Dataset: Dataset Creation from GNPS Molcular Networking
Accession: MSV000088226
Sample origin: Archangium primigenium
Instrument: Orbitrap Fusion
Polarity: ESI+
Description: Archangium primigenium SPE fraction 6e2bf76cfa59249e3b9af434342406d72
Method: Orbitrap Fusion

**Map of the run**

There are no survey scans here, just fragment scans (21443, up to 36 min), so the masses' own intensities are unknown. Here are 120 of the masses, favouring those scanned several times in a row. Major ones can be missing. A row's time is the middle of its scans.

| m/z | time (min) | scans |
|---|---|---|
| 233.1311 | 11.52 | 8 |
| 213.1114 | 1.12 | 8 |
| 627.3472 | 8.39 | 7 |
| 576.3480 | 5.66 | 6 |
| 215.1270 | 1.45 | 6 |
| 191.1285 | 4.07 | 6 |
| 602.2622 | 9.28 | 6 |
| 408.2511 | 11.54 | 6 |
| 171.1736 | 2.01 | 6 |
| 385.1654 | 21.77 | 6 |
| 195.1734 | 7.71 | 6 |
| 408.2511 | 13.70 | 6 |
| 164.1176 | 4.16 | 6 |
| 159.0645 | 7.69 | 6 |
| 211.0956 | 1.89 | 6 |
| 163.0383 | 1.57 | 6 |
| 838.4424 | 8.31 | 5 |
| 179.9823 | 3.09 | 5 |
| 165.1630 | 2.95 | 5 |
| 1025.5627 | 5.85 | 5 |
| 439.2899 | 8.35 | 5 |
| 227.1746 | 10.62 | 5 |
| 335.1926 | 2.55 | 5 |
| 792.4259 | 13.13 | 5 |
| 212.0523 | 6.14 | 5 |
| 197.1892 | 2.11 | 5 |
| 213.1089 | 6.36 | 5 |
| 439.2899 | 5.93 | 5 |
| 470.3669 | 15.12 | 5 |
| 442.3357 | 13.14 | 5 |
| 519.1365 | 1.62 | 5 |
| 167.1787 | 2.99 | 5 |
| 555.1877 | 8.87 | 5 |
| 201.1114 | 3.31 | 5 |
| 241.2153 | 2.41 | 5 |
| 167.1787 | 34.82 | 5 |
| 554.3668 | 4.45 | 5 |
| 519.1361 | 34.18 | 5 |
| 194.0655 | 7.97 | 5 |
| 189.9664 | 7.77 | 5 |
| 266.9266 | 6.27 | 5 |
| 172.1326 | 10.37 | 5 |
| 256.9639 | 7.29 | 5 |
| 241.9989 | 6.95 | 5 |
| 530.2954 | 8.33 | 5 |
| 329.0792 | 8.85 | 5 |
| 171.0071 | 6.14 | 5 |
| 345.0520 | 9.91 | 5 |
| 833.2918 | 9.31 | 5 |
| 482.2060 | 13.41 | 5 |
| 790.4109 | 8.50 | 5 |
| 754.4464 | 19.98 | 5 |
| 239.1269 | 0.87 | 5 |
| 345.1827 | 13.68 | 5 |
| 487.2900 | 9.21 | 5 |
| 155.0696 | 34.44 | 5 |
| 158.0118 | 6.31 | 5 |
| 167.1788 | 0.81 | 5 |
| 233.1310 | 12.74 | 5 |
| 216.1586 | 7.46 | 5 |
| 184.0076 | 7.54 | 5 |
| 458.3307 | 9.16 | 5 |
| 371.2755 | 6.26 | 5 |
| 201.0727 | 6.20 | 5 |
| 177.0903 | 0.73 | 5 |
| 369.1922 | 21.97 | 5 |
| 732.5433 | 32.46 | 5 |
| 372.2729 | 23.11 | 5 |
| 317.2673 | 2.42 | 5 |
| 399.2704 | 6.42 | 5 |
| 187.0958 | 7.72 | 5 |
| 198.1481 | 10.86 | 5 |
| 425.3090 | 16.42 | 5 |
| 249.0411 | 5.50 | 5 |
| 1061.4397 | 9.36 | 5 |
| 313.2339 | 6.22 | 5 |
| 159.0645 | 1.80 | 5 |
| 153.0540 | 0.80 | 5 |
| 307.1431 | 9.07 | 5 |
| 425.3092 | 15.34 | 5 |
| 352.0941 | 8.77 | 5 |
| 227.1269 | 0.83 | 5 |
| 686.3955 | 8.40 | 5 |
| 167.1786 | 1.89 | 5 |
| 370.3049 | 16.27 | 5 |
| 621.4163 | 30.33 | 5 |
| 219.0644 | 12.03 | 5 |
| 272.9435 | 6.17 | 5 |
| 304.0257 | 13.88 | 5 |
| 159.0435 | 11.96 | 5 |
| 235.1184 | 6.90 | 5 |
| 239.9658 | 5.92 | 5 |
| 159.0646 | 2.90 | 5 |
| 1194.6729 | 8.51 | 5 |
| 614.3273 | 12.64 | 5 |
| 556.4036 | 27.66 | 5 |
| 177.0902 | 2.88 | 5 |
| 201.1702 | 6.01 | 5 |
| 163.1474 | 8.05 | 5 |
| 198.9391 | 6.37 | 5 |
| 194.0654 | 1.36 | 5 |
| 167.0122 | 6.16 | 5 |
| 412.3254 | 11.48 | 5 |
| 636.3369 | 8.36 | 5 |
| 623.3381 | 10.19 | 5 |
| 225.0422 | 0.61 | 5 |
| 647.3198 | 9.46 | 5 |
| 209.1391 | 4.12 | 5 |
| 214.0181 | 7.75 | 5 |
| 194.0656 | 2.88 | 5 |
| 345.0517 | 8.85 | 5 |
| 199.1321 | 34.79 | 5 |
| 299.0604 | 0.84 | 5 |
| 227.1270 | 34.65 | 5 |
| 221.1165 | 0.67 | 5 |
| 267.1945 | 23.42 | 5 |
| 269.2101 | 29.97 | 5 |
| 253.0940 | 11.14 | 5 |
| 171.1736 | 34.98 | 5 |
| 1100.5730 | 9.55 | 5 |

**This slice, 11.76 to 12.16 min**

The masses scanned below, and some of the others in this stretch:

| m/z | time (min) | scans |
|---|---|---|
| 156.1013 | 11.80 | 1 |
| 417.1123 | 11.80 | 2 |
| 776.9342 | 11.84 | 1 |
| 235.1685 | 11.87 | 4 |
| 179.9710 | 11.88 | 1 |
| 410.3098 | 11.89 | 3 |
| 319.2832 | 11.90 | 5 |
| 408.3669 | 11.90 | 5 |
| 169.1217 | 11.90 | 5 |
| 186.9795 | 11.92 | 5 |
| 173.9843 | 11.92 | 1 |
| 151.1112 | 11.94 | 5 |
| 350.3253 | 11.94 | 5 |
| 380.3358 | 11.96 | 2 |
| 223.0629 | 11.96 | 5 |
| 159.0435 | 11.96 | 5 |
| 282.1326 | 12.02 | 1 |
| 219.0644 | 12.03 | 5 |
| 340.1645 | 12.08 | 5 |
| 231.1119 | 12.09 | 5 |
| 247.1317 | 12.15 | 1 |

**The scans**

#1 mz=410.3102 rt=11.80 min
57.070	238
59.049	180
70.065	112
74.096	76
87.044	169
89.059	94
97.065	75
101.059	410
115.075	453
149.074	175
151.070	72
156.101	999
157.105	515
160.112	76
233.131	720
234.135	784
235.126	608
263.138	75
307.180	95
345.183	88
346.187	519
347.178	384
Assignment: Low-mass fragments fit 160.112 C11H14N+, 156.101 C8H14NO2+, 115.075 C6H11O2+, 101.059 C5H9O2+, 97.065 C6H9O+, 89.059 C4H9O2+, 87.044 C4H7O2+, 74.096 C4H12N+, 70.065 C4H8N+, 59.049 C3H7O+, 57.070 C4H9+.

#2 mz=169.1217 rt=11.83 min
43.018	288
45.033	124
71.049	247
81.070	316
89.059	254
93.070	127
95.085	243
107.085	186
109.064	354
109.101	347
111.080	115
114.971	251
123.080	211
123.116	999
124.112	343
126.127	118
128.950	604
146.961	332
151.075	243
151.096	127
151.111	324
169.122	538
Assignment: Likely formula C10H16O2 ([M+H]+, ion C10H17O2+). (p = 0.99).
Annotated peaks: 43.018: C2H3O+ | 45.033: C2H5O+ | 71.049: C4H7O+ loss of C6H10O | 81.070: C6H9+ loss of C4H8O2 | 93.070: C7H9+ loss of C3H8O2 | 95.085: C7H11+ loss of C3H6O2 | 107.085: C8H11+ loss of C2H6O2 | 109.064: C7H9O+ loss of C3H8O | 109.101: C8H13+ loss of C2H4O2 | 111.080: C7H11O+ loss of C3H6O | 123.080: C8H11O+ loss of C2H6O | 123.116: C9H15+ loss of CH2O2 | 151.111: C10H15O+ loss of H2O | 169.122: C10H17O2+ (precursor)

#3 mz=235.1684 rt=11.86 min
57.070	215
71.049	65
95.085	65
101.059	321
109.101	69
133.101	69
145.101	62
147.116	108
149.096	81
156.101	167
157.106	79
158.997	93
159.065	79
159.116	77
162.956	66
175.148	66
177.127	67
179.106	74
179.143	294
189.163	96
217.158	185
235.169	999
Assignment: Likely formula C15H22O2 ([M+H]+, ion C15H23O2+). (p = 0.78).
Annotated peaks: 57.070: C4H9+ | 71.049: C4H7O+ | 95.085: C7H11+ | 101.059: C5H9O2+ | 109.101: C8H13+ | 133.101: C10H13+ | 145.101: C11H13+ loss of C4H10O2 | 147.116: C11H15+ loss of C4H8O2 | 149.096: C10H13O+ loss of C5H10O | 159.116: C12H15+ loss of C3H8O2 | 175.148: C13H19+ loss of C2H4O2 | 177.127: C12H17O+ loss of C3H6O | 179.106: C11H15O2+ loss of C4H8 | 179.143: C12H19O+ loss of C3H4O | 189.163: C14H21+ loss of CH2O2 | 217.158: C15H21O+ loss of H2O | 235.169: C15H23O2+ (precursor)

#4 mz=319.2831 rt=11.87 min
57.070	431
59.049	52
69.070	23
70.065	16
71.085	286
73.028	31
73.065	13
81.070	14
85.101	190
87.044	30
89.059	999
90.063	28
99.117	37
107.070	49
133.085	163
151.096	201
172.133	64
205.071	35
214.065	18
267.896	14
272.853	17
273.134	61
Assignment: Neutral formula C18H38O4 ([M+H]+); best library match Triethylene Glycol Monododecyl Ether, SMILES CCCCCCCCCCCCOCCOCCOCCO. Chain isomers are possible.
Annotated peaks: 57.070: C4H9+ | 71.085: C5H11+ | 73.065: C4H9O+ | 85.101: C6H13+ | 99.117: C7H15+ | 107.070: C4H11O3+ | 151.096: C6H15O4+

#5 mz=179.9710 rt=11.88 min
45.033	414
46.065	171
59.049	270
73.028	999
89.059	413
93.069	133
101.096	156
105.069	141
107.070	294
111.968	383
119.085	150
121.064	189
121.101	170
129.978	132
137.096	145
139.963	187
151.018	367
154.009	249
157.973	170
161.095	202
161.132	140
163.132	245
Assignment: No confident match or formula.

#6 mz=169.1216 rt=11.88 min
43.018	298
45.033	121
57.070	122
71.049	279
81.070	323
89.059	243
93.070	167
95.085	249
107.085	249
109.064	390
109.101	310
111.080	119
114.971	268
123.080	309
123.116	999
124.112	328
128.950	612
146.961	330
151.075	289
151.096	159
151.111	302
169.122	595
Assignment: Likely formula C10H16O2 ([M+H]+, ion C10H17O2+). (p = 0.99).
Annotated peaks: 43.018: C2H3O+ | 45.033: C2H5O+ | 57.070: C4H9+ | 71.049: C4H7O+ loss of C6H10O | 81.070: C6H9+ loss of C4H8O2 | 93.070: C7H9+ loss of C3H8O2 | 95.085: C7H11+ loss of C3H6O2 | 107.085: C8H11+ loss of C2H6O2 | 109.064: C7H9O+ loss of C3H8O | 109.101: C8H13+ loss of C2H4O2 | 111.080: C7H11O+ loss of C3H6O | 123.080: C8H11O+ loss of C2H6O | 123.116: C9H15+ loss of CH2O2 | 151.111: C10H15O+ loss of H2O | 169.122: C10H17O2+ (precursor)

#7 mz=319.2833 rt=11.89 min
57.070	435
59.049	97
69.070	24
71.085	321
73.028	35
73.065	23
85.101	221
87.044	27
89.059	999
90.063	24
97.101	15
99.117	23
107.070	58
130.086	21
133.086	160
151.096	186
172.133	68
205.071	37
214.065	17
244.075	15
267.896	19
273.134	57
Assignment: Triethylene Glycol Monododecyl Ether, C18H38O4, [M+H]+, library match (level 2). SMILES CCCCCCCCCCCCOCCOCCOCCO Chain, branch and double-bond positions are not determined.
Annotated peaks: 57.070: C4H9+ | 71.085: C5H11+ | 73.065: C4H9O+ | 85.101: C6H13+ | 97.101: C7H13+ | 99.117: C7H15+ | 107.070: C4H11O3+ | 151.096: C6H15O4+

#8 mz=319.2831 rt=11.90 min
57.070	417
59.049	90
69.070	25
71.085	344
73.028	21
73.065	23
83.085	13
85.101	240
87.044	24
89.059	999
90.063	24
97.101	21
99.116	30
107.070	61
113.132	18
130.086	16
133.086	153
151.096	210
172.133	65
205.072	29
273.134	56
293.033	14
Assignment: Neutral formula C18H38O4 ([M+H]+); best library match Triethylene Glycol Monododecyl Ether, SMILES CCCCCCCCCCCCOCCOCCOCCO. Chain, branch and double-bond positions are not determined.
Annotated peaks: 57.070: C4H9+ | 71.085: C5H11+ | 73.065: C4H9O+ | 85.101: C6H13+ | 97.101: C7H13+ | 99.116: C7H15+ | 107.070: C4H11O3+ | 151.096: C6H15O4+

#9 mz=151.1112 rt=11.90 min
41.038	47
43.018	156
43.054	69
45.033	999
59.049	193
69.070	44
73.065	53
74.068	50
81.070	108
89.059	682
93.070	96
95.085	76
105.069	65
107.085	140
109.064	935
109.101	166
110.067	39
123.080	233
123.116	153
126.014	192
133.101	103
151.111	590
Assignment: The ion is C10H15O+. Possibly formed in the source. (p = 1.00).
Annotated peaks: 41.038: C3H5+ | 43.018: C2H3O+ | 43.054: C3H7+ | 45.033: C2H5O+ | 59.049: C3H7O+ loss of C7H8 | 69.070: C5H9+ loss of C5H6O | 73.065: C4H9O+ loss of C6H6 | 81.070: C6H9+ loss of C4H6O | 93.070: C7H9+ loss of C3H6O | 95.085: C7H11+ loss of C3H4O | 105.069: C8H9+ loss of C2H6O | 107.085: C8H11+ loss of C2H4O | 109.064: C7H9O+ loss of C3H6 | 109.101: C8H13+ loss of C2H2O | 123.080: C8H11O+ loss of C2H4 | 123.116: C9H15+ loss of CO | 133.101: C10H13+ loss of H2O | 151.111: C10H15O+ (precursor)

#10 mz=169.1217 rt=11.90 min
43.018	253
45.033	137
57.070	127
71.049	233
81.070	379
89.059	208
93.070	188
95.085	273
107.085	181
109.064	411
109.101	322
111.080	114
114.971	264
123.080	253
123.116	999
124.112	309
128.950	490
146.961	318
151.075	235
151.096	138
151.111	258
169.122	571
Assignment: Likely formula C10H16O2 ([M+H]+, ion C10H17O2+). (p = 0.99).
Annotated peaks: 43.018: C2H3O+ | 45.033: C2H5O+ | 57.070: C4H9+ | 71.049: C4H7O+ loss of C6H10O | 81.070: C6H9+ loss of C4H8O2 | 93.070: C7H9+ loss of C3H8O2 | 95.085: C7H11+ loss of C3H6O2 | 107.085: C8H11+ loss of C2H6O2 | 109.064: C7H9O+ loss of C3H8O | 109.101: C8H13+ loss of C2H4O2 | 111.080: C7H11O+ loss of C3H6O | 123.080: C8H11O+ loss of C2H6O | 123.116: C9H15+ loss of CH2O2 | 151.111: C10H15O+ loss of H2O | 169.122: C10H17O2+ (precursor)

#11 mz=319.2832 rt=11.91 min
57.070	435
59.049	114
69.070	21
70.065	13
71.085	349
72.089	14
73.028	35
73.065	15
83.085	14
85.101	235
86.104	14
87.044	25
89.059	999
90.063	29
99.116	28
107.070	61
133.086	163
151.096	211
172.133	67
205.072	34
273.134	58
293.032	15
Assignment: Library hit: Triethylene Glycol Monododecyl Ether; C18H38O4; [M+H]+; CCCCCCCCCCCCOCCOCCOCCO. The spectrum does not place double bonds or branches.
Annotated peaks: 57.070: C4H9+ | 71.085: C5H11+ | 73.065: C4H9O+ | 85.101: C6H13+ | 99.116: C7H15+ | 107.070: C4H11O3+ | 151.096: C6H15O4+

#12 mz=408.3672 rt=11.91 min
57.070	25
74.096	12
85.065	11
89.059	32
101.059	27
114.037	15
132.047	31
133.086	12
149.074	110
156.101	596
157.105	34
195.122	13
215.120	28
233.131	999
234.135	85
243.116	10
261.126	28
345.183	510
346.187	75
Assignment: Ion formula probably C22H50NO5+. Some main peaks are unassigned, so the spectrum may be mixed.

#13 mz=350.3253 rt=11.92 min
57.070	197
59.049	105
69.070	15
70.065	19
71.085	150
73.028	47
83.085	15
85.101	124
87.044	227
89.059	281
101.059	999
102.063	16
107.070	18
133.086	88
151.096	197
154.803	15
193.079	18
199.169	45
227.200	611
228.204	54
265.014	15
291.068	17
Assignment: Likely formula C19H40O4 ([M+NH4]+, ion C19H44NO4+). (p = 0.88).
Candidates for C19H40O4 [M+NH4]+, with the chance of each: 2-[2-(2-tridecoxyethoxy)ethoxy]ethanol, CCCCCCCCCCCCCOCCOCCOCCO, p=0.45 | 2-[2-[2-(11-methyldodecoxy)ethoxy]ethoxy]ethanol, CC(C)CCCCCCCCCCOCCOCCOCCO, p=0.05 | something else, p=0.50
Annotated peaks: 57.070: C4H9+ | 59.049: C3H7O+ | 71.085: C5H11+ | 73.028: C3H5O2+ | 85.101: C6H13+ | 87.044: C4H7O2+ | 101.059: C5H9O2+ | 151.096: C6H15O4+

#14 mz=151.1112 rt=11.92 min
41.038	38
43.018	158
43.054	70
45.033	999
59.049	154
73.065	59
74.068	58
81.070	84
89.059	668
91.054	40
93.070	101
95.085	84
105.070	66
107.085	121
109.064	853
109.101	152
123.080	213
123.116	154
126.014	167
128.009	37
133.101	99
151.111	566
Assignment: The ion is C10H15O+. Possibly formed in the source. (p = 1.00).
Annotated peaks: 43.018: C2H3O+ | 43.054: C3H7+ | 45.033: C2H5O+ | 59.049: C3H7O+ loss of C7H8 | 73.065: C4H9O+ loss of C6H6 | 81.070: C6H9+ loss of C4H6O | 91.054: C7H7+ loss of C3H8O | 93.070: C7H9+ loss of C3H6O | 95.085: C7H11+ loss of C3H4O | 105.070: C8H9+ loss of C2H6O | 107.085: C8H11+ loss of C2H4O | 109.064: C7H9O+ loss of C3H6 | 109.101: C8H13+ loss of C2H2O | 123.080: C8H11O+ loss of C2H4 | 123.116: C9H15+ loss of CO | 133.101: C10H13+ loss of H2O | 151.111: C10H15O+ (precursor)

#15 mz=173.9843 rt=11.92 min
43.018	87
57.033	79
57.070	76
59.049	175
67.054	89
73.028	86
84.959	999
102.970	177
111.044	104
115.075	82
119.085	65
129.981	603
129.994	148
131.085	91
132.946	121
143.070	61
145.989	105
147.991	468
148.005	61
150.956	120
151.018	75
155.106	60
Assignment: Precursor loses CO to 145.989, CO2 to 129.994. Low-mass fragments fit 43.018 C2H3O+.

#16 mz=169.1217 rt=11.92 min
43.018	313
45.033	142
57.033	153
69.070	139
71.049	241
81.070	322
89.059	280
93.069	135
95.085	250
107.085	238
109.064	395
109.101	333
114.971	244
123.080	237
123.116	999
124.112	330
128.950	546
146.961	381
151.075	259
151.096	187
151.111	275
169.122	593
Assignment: Likely formula C10H16O2 ([M+H]+, ion C10H17O2+). (p = 0.99).
Annotated peaks: 43.018: C2H3O+ | 45.033: C2H5O+ | 57.033: C3H5O+ | 69.070: C5H9+ | 71.049: C4H7O+ loss of C6H10O | 81.070: C6H9+ loss of C4H8O2 | 93.069: C7H9+ loss of C3H8O2 | 95.085: C7H11+ loss of C3H6O2 | 107.085: C8H11+ loss of C2H6O2 | 109.064: C7H9O+ loss of C3H8O | 109.101: C8H13+ loss of C2H4O2 | 123.080: C8H11O+ loss of C2H6O | 123.116: C9H15+ loss of CH2O2 | 151.111: C10H15O+ loss of H2O | 169.122: C10H17O2+ (precursor)

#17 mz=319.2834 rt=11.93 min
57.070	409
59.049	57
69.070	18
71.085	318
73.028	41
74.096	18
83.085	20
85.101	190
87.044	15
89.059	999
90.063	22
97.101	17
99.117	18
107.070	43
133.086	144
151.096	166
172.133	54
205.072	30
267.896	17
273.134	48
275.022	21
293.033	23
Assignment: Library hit: Triethylene Glycol Monododecyl Ether; C18H38O4; [M+H]+; CCCCCCCCCCCCOCCOCCOCCO. Chain, branch and double-bond positions are not determined.
Annotated peaks: 57.070: C4H9+ | 71.085: C5H11+ | 85.101: C6H13+ | 97.101: C7H13+ | 99.117: C7H15+ | 107.070: C4H11O3+ | 151.096: C6H15O4+

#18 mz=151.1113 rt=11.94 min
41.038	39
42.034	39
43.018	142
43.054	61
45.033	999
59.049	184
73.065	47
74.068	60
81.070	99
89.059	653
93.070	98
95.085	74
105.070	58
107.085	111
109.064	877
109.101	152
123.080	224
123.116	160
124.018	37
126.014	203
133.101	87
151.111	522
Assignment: The ion is C10H15O+. Possibly formed in the source. (p = 1.00).
Annotated peaks: 43.018: C2H3O+ | 43.054: C3H7+ | 45.033: C2H5O+ | 59.049: C3H7O+ loss of C7H8 | 73.065: C4H9O+ loss of C6H6 | 81.070: C6H9+ loss of C4H6O | 93.070: C7H9+ loss of C3H6O | 95.085: C7H11+ loss of C3H4O | 105.070: C8H9+ loss of C2H6O | 107.085: C8H11+ loss of C2H4O | 109.064: C7H9O+ loss of C3H6 | 109.101: C8H13+ loss of C2H2O | 123.080: C8H11O+ loss of C2H4 | 123.116: C9H15+ loss of CO | 133.101: C10H13+ loss of H2O | 151.111: C10H15O+ (precursor)

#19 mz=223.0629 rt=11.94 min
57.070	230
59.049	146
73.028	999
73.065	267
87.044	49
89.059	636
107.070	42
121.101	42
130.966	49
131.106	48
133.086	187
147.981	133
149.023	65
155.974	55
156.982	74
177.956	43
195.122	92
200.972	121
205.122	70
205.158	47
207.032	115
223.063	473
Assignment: Low-mass fragments fit 133.086 C6H13O3+, 89.059 C4H9O2+, 73.065 C4H9O+, 73.028 C3H5O2+, 59.049 C3H7O+, 57.070 C4H9+. Possible markers: 133.086 (polyethylene glycol unit), 89.059 (polyethylene glycol unit).

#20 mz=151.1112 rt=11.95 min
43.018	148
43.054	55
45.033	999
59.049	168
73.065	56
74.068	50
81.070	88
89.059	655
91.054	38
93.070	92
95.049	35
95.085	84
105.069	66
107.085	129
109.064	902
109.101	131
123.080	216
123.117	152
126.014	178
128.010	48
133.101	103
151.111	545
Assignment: The ion is C10H15O+. Possibly formed in the source. (p = 1.00).
Annotated peaks: 43.018: C2H3O+ | 43.054: C3H7+ | 45.033: C2H5O+ | 59.049: C3H7O+ loss of C7H8 | 73.065: C4H9O+ loss of C6H6 | 81.070: C6H9+ loss of C4H6O | 93.070: C7H9+ loss of C3H6O | 95.085: C7H11+ loss of C3H4O | 105.069: C8H9+ loss of C2H6O | 107.085: C8H11+ loss of C2H4O | 109.064: C7H9O+ loss of C3H6 | 109.101: C8H13+ loss of C2H2O | 123.080: C8H11O+ loss of C2H4 | 123.117: C9H15+ loss of CO | 133.101: C10H13+ loss of H2O | 151.111: C10H15O+ (precursor)

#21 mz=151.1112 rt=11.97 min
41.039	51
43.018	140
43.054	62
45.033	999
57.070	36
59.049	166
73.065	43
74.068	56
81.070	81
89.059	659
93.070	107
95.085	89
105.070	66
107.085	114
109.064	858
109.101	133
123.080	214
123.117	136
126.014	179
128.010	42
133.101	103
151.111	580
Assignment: The ion is C10H15O+. Possibly formed in the source. (p = 1.00).
Annotated peaks: 41.039: C3H5+ | 43.018: C2H3O+ | 43.054: C3H7+ | 45.033: C2H5O+ | 59.049: C3H7O+ loss of C7H8 | 73.065: C4H9O+ loss of C6H6 | 81.070: C6H9+ loss of C4H6O | 93.070: C7H9+ loss of C3H6O | 95.085: C7H11+ loss of C3H4O | 105.070: C8H9+ loss of C2H6O | 107.085: C8H11+ loss of C2H4O | 109.064: C7H9O+ loss of C3H6 | 109.101: C8H13+ loss of C2H2O | 123.080: C8H11O+ loss of C2H4 | 123.117: C9H15+ loss of CO | 133.101: C10H13+ loss of H2O | 151.111: C10H15O+ (precursor)

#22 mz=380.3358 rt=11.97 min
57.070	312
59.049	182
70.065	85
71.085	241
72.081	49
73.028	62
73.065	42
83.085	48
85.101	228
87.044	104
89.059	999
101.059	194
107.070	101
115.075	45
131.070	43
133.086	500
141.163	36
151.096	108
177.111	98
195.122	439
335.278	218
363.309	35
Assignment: Likely 3,6,9,12-Tetraoxatetracosan-1-ol, CCCCCCCCCCCCOCCOCCOCCOCCO or a close isomer (C20H42O5, [M+NH4]+). (p = 0.77). Class: Organooxygen compounds.
Annotated peaks: 57.070: C4H9+ | 59.049: C3H7O+ | 71.085: C5H11+ | 73.028: C3H5O2+ | 73.065: C4H9O+ | 83.085: C6H11+ | 85.101: C6H13+ | 87.044: C4H7O2+ | 101.059: C5H9O2+ | 107.070: C4H11O3+ | 115.075: C6H11O2+ | 131.070: C6H11O3+ | 151.096: C6H15O4+ | 195.122: C8H19O5+ | 335.278: C18H39O5+ loss of C2H7N

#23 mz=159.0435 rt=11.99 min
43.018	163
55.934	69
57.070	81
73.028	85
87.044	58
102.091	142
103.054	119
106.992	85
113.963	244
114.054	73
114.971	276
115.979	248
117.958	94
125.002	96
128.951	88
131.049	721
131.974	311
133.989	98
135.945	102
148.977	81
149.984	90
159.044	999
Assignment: Ion formula probably C10H7O2+.

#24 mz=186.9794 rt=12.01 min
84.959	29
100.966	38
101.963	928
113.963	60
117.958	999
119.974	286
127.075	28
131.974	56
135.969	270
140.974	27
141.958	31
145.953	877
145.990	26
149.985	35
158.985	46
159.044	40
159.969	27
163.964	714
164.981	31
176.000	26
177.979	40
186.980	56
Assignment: Reads as inorganic or metal-containing ion. (p = 0.80)

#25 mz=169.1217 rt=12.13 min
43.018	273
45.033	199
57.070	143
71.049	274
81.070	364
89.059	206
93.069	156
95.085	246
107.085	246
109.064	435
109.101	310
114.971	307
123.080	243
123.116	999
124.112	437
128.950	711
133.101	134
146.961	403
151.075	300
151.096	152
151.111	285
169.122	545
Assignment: Likely formula C10H16O2 ([M+H]+, ion C10H17O2+). (p = 0.99).
Annotated peaks: 43.018: C2H3O+ | 45.033: C2H5O+ | 57.070: C4H9+ | 71.049: C4H7O+ loss of C6H10O | 81.070: C6H9+ loss of C4H8O2 | 93.069: C7H9+ loss of C3H8O2 | 95.085: C7H11+ loss of C3H6O2 | 107.085: C8H11+ loss of C2H6O2 | 109.064: C7H9O+ loss of C3H8O | 109.101: C8H13+ loss of C2H4O2 | 123.080: C8H11O+ loss of C2H6O | 123.116: C9H15+ loss of CH2O2 | 133.101: C10H13+ loss of 2 H2O | 151.111: C10H15O+ loss of H2O | 169.122: C10H17O2+ (precursor)

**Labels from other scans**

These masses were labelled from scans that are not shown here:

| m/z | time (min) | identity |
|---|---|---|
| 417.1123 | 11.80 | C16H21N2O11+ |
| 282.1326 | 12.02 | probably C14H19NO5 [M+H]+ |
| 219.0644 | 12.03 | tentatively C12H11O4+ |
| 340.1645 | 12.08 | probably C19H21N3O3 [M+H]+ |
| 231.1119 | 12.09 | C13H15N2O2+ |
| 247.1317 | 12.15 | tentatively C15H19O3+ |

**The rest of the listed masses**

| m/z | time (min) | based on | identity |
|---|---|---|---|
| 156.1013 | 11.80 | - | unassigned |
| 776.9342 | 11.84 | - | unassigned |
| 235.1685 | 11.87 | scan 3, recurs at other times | probably C15H22O2 [M+H]+ (perhaps background, or a peak's tail) |
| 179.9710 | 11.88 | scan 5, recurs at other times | unassigned (perhaps background, or a peak's tail) |
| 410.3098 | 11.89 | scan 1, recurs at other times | unassigned (perhaps background, or a peak's tail) |
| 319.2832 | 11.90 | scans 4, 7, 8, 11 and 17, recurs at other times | putatively Triethylene Glycol Monododecyl Ether or an isomer, C18H38O4 [M+H]+, usually a lab contaminant (perhaps background, or a peak's tail) |
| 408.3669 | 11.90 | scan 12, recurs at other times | tentatively C22H50NO5+ (the spectrum may be mixed) (perhaps background, or a peak's tail) |
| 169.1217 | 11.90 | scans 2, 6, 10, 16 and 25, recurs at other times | probably C10H16O2 [M+H]+ (perhaps background, or a peak's tail) |
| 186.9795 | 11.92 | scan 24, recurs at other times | probably an inorganic or metal-containing ion (perhaps background, or a peak's tail) |
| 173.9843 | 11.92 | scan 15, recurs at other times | unassigned (perhaps background, or a peak's tail) |
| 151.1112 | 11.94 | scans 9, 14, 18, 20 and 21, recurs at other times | C10H15O+ (perhaps background, or a peak's tail) |
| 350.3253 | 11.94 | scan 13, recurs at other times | probably C19H40O4 [M+NH4]+ (perhaps background, or a peak's tail) |
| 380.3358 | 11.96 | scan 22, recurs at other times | likely 3,6,9,12-Tetraoxatetracosan-1-ol or an isomer, C20H42O5 [M+NH4]+, usually a lab contaminant (perhaps background, or a peak's tail) |
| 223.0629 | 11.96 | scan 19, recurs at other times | unassigned (perhaps background, or a peak's tail) |
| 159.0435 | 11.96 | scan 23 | tentatively C10H7O2+ |